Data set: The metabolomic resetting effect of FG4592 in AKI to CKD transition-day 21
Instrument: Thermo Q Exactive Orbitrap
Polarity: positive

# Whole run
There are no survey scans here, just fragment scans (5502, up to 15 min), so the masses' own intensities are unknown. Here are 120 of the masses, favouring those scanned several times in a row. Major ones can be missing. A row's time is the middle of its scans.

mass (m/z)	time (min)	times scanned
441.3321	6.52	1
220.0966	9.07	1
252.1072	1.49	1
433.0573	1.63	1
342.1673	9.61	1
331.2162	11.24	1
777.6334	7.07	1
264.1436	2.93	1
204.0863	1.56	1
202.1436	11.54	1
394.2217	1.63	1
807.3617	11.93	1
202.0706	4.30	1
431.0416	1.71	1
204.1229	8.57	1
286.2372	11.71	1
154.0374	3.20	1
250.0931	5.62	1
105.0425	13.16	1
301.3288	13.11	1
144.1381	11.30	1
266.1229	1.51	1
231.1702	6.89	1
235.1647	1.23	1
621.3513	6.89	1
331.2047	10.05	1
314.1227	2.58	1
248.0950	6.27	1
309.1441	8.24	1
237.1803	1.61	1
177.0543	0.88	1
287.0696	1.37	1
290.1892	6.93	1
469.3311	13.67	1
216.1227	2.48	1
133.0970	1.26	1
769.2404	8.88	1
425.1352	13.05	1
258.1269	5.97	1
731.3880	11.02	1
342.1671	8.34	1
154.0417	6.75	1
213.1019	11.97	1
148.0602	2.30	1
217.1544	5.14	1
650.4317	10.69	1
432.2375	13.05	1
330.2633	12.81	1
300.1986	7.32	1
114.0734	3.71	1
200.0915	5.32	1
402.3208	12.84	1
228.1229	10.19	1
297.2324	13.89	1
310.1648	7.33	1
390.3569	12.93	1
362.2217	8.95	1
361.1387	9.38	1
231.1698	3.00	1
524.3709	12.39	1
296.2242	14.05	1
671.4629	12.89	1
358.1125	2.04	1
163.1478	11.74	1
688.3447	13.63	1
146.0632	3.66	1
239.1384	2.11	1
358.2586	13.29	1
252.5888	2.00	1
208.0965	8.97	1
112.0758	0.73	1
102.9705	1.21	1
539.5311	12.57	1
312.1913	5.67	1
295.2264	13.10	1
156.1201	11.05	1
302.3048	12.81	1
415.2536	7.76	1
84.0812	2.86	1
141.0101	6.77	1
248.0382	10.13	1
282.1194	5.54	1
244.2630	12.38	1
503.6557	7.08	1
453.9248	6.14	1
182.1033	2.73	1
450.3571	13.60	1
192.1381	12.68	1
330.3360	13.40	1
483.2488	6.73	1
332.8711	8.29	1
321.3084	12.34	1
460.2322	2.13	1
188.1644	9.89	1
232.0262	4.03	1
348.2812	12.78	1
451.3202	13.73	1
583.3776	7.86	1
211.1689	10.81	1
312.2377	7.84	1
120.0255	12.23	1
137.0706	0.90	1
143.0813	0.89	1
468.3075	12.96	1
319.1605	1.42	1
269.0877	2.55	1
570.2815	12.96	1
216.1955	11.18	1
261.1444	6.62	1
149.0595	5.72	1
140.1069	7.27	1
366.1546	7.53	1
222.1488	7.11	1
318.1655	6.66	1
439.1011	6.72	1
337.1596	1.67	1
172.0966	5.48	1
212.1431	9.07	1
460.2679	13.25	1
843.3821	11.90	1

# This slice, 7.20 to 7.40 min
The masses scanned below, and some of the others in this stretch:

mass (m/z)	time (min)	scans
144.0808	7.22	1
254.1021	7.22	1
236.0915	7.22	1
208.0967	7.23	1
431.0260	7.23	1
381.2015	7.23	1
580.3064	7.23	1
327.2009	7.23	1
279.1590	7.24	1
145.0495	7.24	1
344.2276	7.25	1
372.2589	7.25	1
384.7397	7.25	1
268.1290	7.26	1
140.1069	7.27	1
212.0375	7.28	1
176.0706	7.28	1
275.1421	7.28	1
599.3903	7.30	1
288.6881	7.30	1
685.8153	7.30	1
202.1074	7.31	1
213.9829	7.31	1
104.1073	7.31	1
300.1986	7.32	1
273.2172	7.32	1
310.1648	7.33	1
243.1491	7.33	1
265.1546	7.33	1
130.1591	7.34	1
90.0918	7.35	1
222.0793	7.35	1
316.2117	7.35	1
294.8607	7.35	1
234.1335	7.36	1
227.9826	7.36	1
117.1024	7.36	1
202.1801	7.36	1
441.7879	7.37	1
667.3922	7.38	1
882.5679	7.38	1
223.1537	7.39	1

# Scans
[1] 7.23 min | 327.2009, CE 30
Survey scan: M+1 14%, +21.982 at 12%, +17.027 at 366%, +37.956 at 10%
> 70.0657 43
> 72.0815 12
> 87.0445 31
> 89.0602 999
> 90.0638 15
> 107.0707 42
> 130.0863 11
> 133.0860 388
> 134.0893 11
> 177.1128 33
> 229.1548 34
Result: heptaethylene glycol, OCCOCCOCCOCCOCCOCCOCCO; C14H30O8, [M+H]+. No standard was run. (p = 0.96).
Fragment ions: 89.0602 = C4H9O2+ from *CCOCCO; 107.0707 = C4H11O3+ from *OCCOCCO; 133.0860 = C6H13O3+ from *CCOCCOCCO
Possible structures for C14H30O8 [M+H]+ (probability): heptaethylene glycol, OCCOCCOCCOCCOCCOCCOCCO (96%); not listed (4%)

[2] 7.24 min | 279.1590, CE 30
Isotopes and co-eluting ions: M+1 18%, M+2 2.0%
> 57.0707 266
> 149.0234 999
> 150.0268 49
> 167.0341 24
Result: [M+H]+ of C16H22O4; a weak lead is Dibutyl phthalate, CCCCOC(=O)c1ccccc1C(=O)OCCCC or something close to it. (p = 0.55).
Fragment ions: 57.0707 = C4H9+; 149.0234 = C8H5O3+ (C8H18O lost)

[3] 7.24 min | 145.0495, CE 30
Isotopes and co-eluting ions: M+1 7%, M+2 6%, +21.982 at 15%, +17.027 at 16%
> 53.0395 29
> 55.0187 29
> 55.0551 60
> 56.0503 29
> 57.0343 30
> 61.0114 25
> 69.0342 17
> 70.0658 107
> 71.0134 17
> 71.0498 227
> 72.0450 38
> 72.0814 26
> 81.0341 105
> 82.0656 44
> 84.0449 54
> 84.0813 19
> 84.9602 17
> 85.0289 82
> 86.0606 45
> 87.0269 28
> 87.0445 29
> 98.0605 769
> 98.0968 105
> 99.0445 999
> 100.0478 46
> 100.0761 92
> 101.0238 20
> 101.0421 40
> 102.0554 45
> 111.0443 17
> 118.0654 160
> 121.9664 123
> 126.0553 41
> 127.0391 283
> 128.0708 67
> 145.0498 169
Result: Precursor loses H2O to 127.0391, CH2O2 to 99.0445, CH2O2 + H2O to 81.0341, C2H2O3 to 71.0498. Small ions: 127.0391 C6H7O3+, 99.0445 C5H7O2+, 85.0289 C4H5O2+, 84.0449 C4H6NO+, 81.0341 C5H5O+, 71.0498 C4H7O+. No formula scored well. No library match.

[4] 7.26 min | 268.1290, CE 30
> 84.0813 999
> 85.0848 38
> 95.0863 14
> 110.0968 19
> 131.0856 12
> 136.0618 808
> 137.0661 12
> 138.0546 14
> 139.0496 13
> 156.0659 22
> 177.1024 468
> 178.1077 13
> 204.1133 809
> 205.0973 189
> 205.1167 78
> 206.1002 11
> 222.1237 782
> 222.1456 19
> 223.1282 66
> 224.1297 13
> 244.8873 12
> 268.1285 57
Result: Tentative composition C12H18N3O4+. (p = 0.73).
Fragment ions: 84.0813 = C5H10N+ (C7H8N2O4 lost); 177.1024 = C10H13N2O+ (C2H5NO3 lost); 204.1133 = C11H14N3O+ (CH2O2 + H2O lost); 205.0973 = C11H13N2O2+ (CH5NO2 lost); 222.1237 = C11H16N3O2+ (CH2O2 lost); 268.1285 = precursor

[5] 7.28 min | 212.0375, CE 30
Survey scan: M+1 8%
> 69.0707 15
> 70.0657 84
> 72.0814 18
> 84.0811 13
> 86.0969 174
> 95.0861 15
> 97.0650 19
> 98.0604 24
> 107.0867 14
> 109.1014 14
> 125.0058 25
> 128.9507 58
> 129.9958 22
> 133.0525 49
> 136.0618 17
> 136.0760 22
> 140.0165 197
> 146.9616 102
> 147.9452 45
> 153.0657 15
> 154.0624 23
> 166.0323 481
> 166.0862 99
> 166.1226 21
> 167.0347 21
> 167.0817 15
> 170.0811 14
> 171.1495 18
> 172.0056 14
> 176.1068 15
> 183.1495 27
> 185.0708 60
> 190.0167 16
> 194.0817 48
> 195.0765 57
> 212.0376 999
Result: Precursor loses CH2O2 to 166.0323. Small ions: 98.0604 C5H8NO+, 70.0657 C4H8N+. Commonly read as 70.0657 (proline immonium), though other structures fit. No formula scored well. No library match.

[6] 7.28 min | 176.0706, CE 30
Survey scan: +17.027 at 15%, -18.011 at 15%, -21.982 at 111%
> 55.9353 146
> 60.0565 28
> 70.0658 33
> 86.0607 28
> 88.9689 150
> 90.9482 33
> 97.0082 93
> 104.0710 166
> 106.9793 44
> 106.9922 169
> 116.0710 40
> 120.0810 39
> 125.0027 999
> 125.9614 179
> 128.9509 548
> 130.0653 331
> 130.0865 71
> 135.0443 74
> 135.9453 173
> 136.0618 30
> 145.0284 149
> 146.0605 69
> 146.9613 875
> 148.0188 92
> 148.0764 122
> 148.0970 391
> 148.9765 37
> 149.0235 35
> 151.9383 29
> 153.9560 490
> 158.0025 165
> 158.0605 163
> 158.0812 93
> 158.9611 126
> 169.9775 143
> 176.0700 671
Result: Tentative composition C10H10NO2+. This spectrum alone may not be enough to confirm it. Some main peaks are unassigned, so the spectrum may be mixed.

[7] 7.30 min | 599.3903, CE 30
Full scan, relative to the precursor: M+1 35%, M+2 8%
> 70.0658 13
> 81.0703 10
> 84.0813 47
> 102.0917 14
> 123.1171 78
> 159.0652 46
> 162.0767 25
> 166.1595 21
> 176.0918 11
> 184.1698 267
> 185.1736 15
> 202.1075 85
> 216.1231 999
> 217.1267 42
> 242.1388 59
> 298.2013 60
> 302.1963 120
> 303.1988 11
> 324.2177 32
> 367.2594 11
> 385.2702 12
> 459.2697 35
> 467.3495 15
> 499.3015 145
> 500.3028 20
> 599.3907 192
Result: Small ions: 123.1171 C9H15+. Formula candidates: C31H55N2O9+, score 0.41. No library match.

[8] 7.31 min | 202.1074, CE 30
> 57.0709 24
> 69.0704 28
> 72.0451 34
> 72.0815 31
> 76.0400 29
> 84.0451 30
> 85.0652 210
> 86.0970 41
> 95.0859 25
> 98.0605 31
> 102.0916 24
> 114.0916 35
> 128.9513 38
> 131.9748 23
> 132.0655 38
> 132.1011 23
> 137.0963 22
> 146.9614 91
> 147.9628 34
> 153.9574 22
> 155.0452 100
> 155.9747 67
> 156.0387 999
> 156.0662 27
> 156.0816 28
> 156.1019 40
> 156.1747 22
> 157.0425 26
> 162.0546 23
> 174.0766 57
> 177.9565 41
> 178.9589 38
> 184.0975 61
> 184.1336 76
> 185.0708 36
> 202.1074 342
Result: Tentative composition C9H16NO4+. This spectrum alone may not be enough to confirm it. Some main peaks are unassigned, so the spectrum may be mixed. The spectrum may be mixed.

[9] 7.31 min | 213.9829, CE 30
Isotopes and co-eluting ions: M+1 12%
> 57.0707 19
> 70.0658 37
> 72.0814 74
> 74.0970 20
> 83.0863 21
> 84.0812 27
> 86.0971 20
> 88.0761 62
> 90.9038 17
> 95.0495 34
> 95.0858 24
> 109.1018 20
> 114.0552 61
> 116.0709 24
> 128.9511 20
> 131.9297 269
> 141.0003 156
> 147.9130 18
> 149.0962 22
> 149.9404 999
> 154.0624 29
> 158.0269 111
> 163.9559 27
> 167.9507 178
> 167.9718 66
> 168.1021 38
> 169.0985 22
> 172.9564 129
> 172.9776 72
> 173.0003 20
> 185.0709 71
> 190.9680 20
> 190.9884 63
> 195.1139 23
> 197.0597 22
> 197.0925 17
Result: Probably not a sample metabolite as such: iron adduct ion, FeC6H9N3Cl+. (p = 0.69)

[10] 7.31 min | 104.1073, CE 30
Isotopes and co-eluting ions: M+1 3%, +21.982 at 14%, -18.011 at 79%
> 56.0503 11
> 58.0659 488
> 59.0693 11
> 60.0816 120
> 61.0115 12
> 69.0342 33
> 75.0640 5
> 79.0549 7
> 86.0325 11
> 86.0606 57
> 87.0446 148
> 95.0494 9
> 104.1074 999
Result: [M]+ of C5H14NO; probably Choline, C[N+](C)(C)CCO or a near isomer. (p = 0.81). Class: Organonitrogen compounds.
Fragment ions: 58.0659 = C3H8N+ (C2H6O lost); 60.0816 = C3H10N+ (C2H4O lost); 104.1074 = precursor
Possible structures for C5H14NO [M]+ (probability): Choline, C[N+](C)(C)CCO (47%); not listed (53%)

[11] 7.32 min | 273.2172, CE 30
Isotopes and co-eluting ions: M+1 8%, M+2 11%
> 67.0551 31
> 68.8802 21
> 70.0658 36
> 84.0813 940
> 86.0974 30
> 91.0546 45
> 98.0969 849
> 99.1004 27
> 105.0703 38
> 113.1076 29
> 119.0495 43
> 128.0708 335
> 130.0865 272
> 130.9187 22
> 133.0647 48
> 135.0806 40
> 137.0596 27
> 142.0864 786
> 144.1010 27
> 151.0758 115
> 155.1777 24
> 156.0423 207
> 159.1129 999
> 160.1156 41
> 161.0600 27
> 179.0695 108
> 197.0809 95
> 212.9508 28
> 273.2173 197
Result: Tentative composition C14H29N2O3+. This spectrum alone may not be enough to confirm it. (p = 0.82).
Fragment ions: 84.0813 = C5H10N+ (C9H19NO3 lost); 91.0546 = C7H7+; 98.0969 = C6H12N+ (C8H17NO3 lost); 119.0495 = C8H7O+; 128.0708 = C6H10NO2+ (C8H19NO lost); 130.0865 = C6H12NO2+ (C8H17NO lost); 133.0647 = C9H9O+; 142.0864 = C7H12NO2+ (C7H17NO lost); 159.1129 = C7H15N2O2+ (C7H14O lost); 273.2173 = precursor

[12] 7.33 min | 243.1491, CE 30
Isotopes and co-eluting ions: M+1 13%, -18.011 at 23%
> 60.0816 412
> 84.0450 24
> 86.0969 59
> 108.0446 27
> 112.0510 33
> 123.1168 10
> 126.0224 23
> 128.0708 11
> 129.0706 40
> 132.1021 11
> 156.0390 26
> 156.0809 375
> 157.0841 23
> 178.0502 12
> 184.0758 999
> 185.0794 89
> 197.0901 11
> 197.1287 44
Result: Precursor loses C3H9N to 184.0758. Small ions: 156.0809 C11H10N+, 86.0969 C5H12N+. No formula scored well. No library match.

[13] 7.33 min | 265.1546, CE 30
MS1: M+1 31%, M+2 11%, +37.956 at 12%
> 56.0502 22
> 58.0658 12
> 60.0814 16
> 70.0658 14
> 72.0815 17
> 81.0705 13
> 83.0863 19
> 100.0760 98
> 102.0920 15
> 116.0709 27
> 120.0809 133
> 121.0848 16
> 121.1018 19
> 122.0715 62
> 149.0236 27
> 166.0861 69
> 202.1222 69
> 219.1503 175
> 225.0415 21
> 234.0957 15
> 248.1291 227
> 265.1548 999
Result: [M+H]+ of C14H20N2O3; best candidate, uncertain: 2-(5-aminopentanoylamino)-3-phenylpropanoic acid, NCCCCC(=O)NC(Cc1ccccc1)C(=O)O. (p = 0.54).
Fragment ions: 56.0502 = C3H6N+; 58.0658 = C3H8N+; 60.0814 = C3H10N+; 70.0658 = C4H8N+ (C10H13NO3 lost); 72.0815 = C4H10N+ (C10H11NO3 lost); 81.0705 = C6H9+ (C8H12N2O3 lost); 83.0863 = C6H11+ (C8H10N2O3 lost); 100.0760 = C5H10NO+ (C9H11NO2 lost); 102.0920 = C5H12NO+ (C9H9NO2 lost); 116.0709 = C5H10NO2+ (C9H11NO lost); 120.0809 = C8H10N+ (C6H11NO3 lost); 121.1018 = C9H13+ (C5H8N2O3 lost); 149.0236 = C8H5O3+ (C6H16N2 lost); 166.0861 = C9H12NO2+ (C5H9NO lost); 202.1222 = C13H16NO+ (CH5NO2 lost); 219.1503 = C13H19N2O+ (CH2O2 lost); 248.1291 = C14H18NO3+ (NH3 lost); 265.1548 = precursor
Possible structures for C14H20N2O3 [M+H]+ (probability): 2-(5-aminopentanoylamino)-3-phenylpropanoic acid, NCCCCC(=O)NC(Cc1ccccc1)C(=O)O (54%); not listed (46%)

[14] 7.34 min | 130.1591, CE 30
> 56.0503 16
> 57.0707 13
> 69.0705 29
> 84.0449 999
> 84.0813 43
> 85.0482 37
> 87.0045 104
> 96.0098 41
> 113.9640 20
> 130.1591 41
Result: Composition C8H20N+; not identified further. Some main peaks are unassigned, so the spectrum may be mixed. The spectrum may be mixed.

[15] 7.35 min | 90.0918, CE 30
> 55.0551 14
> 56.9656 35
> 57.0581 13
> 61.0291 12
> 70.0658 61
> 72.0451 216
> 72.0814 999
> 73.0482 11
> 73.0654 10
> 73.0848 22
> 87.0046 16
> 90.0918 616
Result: [M+H]+ of C4H11NO, probably Dimethylethanolamine, CN(C)CCO. (p = 0.76) The spectrum may be mixed.
Fragment ions: 72.0814 = C4H10N+ (H2O lost); 90.0918 = precursor
Possible structures for C4H11NO [M+H]+ (probability): Dimethylethanolamine, CN(C)CCO (76%); not listed (24%)

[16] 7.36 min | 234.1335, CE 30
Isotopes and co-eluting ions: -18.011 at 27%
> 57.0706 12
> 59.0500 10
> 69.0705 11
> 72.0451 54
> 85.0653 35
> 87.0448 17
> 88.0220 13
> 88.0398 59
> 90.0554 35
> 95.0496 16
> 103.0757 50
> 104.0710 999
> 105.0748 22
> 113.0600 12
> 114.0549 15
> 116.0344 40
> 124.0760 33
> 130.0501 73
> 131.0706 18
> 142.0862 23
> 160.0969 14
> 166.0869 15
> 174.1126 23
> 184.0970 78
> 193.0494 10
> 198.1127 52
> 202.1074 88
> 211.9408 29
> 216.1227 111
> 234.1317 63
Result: [M+H]+ of C10H19NO5; best candidate, uncertain: Methyl pantothenate, COC(=O)CCNC(=O)C(O)C(C)(C)CO. (p = 0.65).
Fragment ions: 72.0451 = C3H6NO+ (C7H14O4 lost); 88.0398 = C3H6NO2+ (C7H14O3 lost); 103.0757 = C5H11O2+ (C5H9NO3 lost); 104.0710 = C4H10NO2+ (C6H10O3 lost); 130.0501 = C5H8NO3+ (C5H12O2 lost); 184.0970 = C9H14NO3+; 198.1127 = C10H16NO3+ (2 H2O lost); 202.1074 = C9H16NO4+ (CH4O lost); 216.1227 = C10H18NO4+ (H2O lost); 234.1317 = precursor
Possible structures for C10H19NO5 [M+H]+ (probability): Methyl pantothenate, COC(=O)CCNC(=O)C(O)C(C)(C)CO (65%); not listed (35%)

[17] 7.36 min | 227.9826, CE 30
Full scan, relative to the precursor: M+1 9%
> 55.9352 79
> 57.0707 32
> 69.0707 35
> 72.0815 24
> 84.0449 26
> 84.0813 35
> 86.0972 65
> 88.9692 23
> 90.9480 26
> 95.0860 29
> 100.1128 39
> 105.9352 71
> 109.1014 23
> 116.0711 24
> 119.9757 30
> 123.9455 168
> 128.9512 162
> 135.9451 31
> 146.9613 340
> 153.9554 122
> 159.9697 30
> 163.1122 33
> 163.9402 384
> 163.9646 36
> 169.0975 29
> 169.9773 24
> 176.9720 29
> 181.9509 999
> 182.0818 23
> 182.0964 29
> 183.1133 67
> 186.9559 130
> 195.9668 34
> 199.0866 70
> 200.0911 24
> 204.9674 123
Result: Reads as inorganic or metal-containing ion. (p = 0.80)

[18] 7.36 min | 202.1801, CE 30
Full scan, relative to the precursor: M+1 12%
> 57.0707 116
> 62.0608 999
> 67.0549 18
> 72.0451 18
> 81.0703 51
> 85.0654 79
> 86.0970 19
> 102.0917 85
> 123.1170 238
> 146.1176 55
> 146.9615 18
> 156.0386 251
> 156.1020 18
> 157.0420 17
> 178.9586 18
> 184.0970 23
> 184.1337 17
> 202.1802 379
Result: [M+H]+ of C11H23NO2, probably 4-Hydroxy-1-(2-hydroxyethyl)-2,2,6,6-tetramethylpiperidine, CC1(C)CC(O)CC(C)(C)N1CCO. (p = 0.84).
Fragment ions: 57.0707 = C4H9+ (C7H15NO2 lost); 62.0608 = C2H8NO+ (C9H16O lost); 81.0703 = C6H9+; 85.0654 = C5H9O+ (C6H15NO lost); 102.0917 = C5H12NO+ (C6H12O lost); 123.1170 = C9H15+; 146.1176 = C7H16NO2+ (C4H8 lost); 202.1802 = precursor
Possible structures for C11H23NO2 [M+H]+ (probability): 4-Hydroxy-1-(2-hydroxyethyl)-2,2,6,6-tetramethylpiperidine, CC1(C)CC(O)CC(C)(C)N1CCO (84%); not listed (16%)

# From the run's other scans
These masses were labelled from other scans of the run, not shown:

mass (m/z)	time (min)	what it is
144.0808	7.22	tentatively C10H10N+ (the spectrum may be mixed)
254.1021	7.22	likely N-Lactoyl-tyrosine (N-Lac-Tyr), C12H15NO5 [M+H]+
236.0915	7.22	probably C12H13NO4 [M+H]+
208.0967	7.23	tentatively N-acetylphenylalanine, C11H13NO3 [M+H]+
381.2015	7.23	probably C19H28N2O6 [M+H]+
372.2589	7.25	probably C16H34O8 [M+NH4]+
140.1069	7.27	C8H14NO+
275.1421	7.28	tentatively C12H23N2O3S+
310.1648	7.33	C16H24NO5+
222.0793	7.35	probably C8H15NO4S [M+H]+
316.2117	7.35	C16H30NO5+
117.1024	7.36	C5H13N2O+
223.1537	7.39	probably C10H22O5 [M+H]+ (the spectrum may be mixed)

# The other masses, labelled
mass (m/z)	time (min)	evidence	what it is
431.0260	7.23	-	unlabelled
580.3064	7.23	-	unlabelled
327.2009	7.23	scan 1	heptaethylene glycol, C14H30O8 [M+H]+, usually a lab contaminant
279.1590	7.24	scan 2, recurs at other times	tentatively Dibutyl phthalate or an isomer, C16H22O4 [M+H]+, usually a lab contaminant (perhaps background, or a peak's tail)
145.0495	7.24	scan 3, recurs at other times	unlabelled (perhaps background, or a peak's tail)
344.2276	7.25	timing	probably [M+NH4]+ of the molecule that gives 327.2009 (heptaethylene glycol), usually a lab contaminant
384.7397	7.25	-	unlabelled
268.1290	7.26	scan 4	tentatively C12H18N3O4+
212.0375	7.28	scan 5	unlabelled
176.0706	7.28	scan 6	tentatively C10H10NO2+ (the spectrum may be mixed)
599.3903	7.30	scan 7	unlabelled
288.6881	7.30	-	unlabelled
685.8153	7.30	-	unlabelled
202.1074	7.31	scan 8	tentatively C9H16NO4+ (the spectrum may be mixed)
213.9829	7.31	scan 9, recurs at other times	probably an iron adduct ion (perhaps background, or a peak's tail)
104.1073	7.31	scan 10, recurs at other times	likely Choline or an isomer, C5H14NO [M]+ (perhaps background, or a peak's tail)
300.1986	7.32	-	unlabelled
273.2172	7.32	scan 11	tentatively C14H29N2O3+
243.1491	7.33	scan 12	unlabelled
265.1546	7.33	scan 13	tentatively 2-(5-aminopentanoylamino)-3-phenylpropanoic acid, C14H20N2O3 [M+H]+
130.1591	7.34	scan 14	probably C8H20N+ (the spectrum may be mixed)
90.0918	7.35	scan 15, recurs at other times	likely Dimethylethanolamine, C4H11NO [M+H]+ (the spectrum may be mixed) (perhaps background, or a peak's tail)
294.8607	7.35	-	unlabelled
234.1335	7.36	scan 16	tentatively Methyl pantothenate, C10H19NO5 [M+H]+
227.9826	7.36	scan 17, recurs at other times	probably an inorganic or metal-containing ion (perhaps background, or a peak's tail)
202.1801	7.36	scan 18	likely 4-Hydroxy-1-(2-hydroxyethyl)-2,2,6,6-tetramethylpiperidine, C11H23NO2 [M+H]+, usually a lab contaminant
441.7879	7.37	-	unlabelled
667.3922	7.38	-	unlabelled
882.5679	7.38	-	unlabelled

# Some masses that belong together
- At 7.23 min, 2 masses probably come from one molecule, heptaethylene glycol (C14H30O8), usually a lab contaminant: 327.2009 [M+H]+ and 344.2276 [M+NH4]+.